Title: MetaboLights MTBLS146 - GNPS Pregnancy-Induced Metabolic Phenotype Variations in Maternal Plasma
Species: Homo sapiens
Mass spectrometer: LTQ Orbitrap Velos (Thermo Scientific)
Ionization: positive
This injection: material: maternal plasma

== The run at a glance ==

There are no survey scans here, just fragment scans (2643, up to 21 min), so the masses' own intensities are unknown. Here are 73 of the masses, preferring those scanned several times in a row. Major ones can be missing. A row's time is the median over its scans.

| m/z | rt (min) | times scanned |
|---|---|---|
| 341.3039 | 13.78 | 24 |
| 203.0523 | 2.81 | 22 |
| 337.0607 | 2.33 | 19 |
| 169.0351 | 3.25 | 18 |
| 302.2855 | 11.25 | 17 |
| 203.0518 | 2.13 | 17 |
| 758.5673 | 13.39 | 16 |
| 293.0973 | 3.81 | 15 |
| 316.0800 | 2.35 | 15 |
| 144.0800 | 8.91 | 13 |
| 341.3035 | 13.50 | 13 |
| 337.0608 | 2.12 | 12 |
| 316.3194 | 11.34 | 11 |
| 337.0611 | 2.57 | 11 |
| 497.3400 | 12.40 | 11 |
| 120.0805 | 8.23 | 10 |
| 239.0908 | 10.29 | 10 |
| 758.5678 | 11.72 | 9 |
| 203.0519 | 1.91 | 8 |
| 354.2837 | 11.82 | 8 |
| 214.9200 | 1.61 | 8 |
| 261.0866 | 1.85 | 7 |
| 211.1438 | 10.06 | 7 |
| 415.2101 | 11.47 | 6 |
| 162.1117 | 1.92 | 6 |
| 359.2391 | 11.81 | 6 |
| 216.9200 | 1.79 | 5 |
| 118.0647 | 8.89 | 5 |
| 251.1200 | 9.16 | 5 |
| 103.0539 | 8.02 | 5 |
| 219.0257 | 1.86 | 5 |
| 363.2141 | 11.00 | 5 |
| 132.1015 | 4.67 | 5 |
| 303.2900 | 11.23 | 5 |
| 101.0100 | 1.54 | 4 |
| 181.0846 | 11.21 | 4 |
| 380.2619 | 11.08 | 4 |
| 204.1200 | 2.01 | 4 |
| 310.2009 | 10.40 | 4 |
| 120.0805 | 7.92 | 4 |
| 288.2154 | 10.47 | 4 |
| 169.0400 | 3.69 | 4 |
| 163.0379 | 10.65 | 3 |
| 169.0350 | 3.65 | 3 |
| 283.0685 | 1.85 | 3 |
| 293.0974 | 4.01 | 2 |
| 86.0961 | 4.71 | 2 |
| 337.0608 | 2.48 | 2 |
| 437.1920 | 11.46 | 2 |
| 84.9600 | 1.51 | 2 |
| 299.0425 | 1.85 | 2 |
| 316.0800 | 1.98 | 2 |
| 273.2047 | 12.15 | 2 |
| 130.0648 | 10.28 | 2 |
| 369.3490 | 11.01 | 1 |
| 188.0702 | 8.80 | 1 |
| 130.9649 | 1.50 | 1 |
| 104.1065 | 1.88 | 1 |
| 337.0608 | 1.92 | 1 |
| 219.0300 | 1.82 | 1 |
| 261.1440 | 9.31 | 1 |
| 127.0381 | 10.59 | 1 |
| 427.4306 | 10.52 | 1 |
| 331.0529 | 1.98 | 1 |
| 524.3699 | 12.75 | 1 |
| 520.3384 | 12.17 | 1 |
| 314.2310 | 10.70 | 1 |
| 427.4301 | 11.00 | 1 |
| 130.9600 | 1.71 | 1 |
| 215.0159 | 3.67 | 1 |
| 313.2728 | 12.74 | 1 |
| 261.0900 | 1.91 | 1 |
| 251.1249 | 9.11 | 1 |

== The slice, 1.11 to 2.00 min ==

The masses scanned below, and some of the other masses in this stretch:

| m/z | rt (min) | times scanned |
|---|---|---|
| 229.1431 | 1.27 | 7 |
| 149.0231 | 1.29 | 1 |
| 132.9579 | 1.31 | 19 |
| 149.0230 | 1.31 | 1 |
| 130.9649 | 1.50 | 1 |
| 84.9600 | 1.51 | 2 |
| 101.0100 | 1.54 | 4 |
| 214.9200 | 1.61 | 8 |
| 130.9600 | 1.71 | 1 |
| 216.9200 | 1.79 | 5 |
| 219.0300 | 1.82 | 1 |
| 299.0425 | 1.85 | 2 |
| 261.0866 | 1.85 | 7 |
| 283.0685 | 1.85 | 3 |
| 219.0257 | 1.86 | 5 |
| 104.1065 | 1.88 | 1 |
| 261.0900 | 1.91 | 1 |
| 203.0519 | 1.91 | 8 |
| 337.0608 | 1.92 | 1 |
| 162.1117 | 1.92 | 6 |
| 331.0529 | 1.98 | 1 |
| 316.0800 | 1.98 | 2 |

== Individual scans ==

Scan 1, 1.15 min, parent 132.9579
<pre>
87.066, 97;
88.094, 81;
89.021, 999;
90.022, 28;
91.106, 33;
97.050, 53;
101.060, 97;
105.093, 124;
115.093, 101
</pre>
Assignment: Likely inorganic or metal-containing ion. This scan alone may not settle the call. (p = 0.65)

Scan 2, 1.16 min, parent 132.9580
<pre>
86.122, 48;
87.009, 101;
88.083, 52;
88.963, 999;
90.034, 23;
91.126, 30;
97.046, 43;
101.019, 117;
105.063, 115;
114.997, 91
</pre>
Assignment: Likely inorganic or metal-containing ion. This scan alone may not settle the call. (p = 0.71)

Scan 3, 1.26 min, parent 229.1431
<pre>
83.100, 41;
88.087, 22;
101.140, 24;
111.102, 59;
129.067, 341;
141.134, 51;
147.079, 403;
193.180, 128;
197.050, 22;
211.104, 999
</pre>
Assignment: Ion formula probably C12H21O4+. This scan alone may not settle the call. Some main peaks are unassigned, so the spectrum may be mixed.

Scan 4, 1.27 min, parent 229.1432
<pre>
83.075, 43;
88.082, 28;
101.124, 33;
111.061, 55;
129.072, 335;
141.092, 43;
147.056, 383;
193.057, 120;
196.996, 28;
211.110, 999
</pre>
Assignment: The ion is C12H21O4+. This scan alone may not settle the call. Some main peaks are unassigned, so the spectrum may be mixed.

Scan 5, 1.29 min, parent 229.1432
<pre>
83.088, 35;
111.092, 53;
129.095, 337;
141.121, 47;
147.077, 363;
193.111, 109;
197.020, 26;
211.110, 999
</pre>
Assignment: Ion formula probably C12H21O4+. This scan alone may not settle the call. Some main peaks are unassigned, so the spectrum may be mixed.

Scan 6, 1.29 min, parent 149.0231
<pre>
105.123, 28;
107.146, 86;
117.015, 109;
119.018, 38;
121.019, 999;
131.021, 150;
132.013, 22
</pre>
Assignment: Ion formula probably C8H5O3+. This scan alone may not settle the call. Some main peaks are unassigned, so the spectrum may be mixed.

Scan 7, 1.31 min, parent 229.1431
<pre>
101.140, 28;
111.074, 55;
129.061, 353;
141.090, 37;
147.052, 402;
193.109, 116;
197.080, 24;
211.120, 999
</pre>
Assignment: Ion formula probably C12H21O4+. This scan alone may not settle the call. Some main peaks are unassigned, so the spectrum may be mixed.

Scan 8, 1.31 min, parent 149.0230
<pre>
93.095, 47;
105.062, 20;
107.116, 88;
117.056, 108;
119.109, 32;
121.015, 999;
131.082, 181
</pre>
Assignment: Ion formula probably C8H5O3+. This scan alone may not settle the call. Some main peaks are unassigned, so the spectrum may be mixed.

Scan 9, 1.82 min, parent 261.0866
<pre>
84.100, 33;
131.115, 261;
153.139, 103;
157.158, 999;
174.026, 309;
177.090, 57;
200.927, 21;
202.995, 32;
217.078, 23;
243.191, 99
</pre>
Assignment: The ion is C8H18N2NaO4S+. This scan alone may not settle the call. Some main peaks are unassigned, so the spectrum may be mixed.

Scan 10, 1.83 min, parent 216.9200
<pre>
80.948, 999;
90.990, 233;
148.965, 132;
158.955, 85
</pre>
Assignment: Likely inorganic or metal-containing ion. (p = 0.80)

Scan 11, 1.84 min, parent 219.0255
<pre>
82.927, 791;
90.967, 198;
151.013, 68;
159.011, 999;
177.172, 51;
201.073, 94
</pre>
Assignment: Likely inorganic or metal-containing ion. This scan alone may not settle the call. (p = 0.77)

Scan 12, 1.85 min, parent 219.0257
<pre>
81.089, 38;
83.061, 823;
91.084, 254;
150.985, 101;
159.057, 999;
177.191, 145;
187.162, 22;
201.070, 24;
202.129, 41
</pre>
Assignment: Likely inorganic or metal-containing ion. This scan alone may not settle the call. (p = 0.78)

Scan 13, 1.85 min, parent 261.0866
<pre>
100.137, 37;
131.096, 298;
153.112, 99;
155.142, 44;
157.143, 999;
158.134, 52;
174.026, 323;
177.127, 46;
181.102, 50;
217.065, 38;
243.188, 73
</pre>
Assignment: The ion is C8H18N2NaO4S+. This scan alone may not settle the call. Some main peaks are unassigned, so the spectrum may be mixed.

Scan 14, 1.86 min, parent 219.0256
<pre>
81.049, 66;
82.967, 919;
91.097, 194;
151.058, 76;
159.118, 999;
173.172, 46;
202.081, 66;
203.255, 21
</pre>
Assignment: Likely inorganic or metal-containing ion. This scan alone may not settle the call. (p = 0.77)

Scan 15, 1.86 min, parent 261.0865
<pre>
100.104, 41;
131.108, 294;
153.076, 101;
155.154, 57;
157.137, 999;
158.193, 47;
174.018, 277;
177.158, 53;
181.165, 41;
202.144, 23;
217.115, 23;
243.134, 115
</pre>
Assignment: The ion is C8H18N2NaO4S+. This scan alone may not settle the call. Some main peaks are unassigned, so the spectrum may be mixed.

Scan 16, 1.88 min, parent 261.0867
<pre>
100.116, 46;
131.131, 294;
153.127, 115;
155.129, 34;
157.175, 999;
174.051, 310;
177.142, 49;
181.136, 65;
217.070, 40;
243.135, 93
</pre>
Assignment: The ion is C8H18N2NaO4S+. This scan alone may not settle the call. Some main peaks are unassigned, so the spectrum may be mixed.

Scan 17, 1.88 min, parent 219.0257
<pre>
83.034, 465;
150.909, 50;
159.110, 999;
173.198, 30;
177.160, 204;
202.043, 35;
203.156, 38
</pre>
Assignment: Likely inorganic or metal-containing ion. This scan alone may not settle the call. (p = 0.78)

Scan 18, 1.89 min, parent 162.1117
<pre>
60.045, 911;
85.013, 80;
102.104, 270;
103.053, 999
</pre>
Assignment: Ion formula probably C7H16NO3+. This scan alone may not settle the call. (p = 0.79)

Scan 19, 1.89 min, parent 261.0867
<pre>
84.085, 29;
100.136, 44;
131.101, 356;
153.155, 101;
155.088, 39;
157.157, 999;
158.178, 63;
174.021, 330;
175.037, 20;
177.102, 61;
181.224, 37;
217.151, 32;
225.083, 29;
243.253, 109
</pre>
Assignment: The ion is C8H18N2NaO4S+. This scan alone may not settle the call. Some main peaks are unassigned, so the spectrum may be mixed.

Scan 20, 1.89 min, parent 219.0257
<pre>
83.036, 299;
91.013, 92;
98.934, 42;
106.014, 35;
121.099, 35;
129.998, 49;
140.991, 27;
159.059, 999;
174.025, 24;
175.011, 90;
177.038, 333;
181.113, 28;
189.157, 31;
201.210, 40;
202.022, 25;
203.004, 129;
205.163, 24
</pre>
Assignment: Likely inorganic or metal-containing ion. This scan alone may not settle the call. (p = 0.77)

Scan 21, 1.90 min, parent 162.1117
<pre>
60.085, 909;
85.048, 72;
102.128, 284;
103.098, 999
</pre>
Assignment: The ion is C7H16NO3+. This scan alone may not settle the call. Some main peaks are unassigned, so the spectrum may be mixed.

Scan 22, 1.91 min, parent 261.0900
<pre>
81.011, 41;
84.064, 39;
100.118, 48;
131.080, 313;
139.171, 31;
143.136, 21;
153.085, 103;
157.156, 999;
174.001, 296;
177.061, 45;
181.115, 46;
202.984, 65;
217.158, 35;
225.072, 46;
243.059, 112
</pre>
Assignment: Ion formula probably C8H18N2NaO4S+. This scan alone may not settle the call. Some main peaks are unassigned, so the spectrum may be mixed.

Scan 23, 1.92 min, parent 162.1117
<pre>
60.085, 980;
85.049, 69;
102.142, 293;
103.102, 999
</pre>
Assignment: Ion formula probably C7H16NO3+. This scan alone may not settle the call. Some main peaks are unassigned, so the spectrum may be mixed.

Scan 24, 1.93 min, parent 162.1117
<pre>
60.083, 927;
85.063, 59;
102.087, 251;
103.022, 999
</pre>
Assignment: Ion formula probably C7H16NO3+. This scan alone may not settle the call. Some main peaks are unassigned, so the spectrum may be mixed.

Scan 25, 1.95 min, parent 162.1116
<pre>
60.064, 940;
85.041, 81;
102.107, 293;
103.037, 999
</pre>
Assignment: Ion formula probably C7H16NO3+. This scan alone may not settle the call. Some main peaks are unassigned, so the spectrum may be mixed.

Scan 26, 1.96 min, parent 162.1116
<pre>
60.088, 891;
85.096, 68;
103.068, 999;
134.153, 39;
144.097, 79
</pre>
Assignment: Ion formula probably C7H16NO3+. This scan alone may not settle the call. Some main peaks are unassigned, so the spectrum may be mixed.

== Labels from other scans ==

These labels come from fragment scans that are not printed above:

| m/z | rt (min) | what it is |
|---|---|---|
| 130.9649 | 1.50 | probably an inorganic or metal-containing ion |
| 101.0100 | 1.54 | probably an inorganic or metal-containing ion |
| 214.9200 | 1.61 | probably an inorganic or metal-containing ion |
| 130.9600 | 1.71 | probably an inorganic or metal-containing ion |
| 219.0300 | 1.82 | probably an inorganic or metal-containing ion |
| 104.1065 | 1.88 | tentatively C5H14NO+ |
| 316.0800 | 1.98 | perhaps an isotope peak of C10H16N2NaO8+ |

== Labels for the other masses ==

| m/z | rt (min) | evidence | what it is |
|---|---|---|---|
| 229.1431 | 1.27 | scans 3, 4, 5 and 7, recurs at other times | tentatively C12H21O4+ (the spectrum may be mixed) (perhaps background, or a peak's tail) |
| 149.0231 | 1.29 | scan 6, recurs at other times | tentatively C8H5O3+ (the spectrum may be mixed) (perhaps background, or a peak's tail) |
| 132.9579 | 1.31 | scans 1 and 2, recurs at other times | probably an inorganic or metal-containing ion (perhaps background, or a peak's tail) |
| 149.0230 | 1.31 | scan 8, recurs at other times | tentatively C8H5O3+ (the spectrum may be mixed) (perhaps background, or a peak's tail) |
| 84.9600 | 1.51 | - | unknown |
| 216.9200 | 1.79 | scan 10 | probably an inorganic or metal-containing ion |
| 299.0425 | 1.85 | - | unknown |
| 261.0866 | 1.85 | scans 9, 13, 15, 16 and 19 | probably C8H18N2NaO4S+ (the spectrum may be mixed) |
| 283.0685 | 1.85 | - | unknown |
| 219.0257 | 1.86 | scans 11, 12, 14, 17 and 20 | probably an inorganic or metal-containing ion |
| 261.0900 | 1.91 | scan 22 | tentatively C8H18N2NaO4S+ (the spectrum may be mixed) |
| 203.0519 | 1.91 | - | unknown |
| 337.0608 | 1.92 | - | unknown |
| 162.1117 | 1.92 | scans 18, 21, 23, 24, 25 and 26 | tentatively C7H16NO3+ |
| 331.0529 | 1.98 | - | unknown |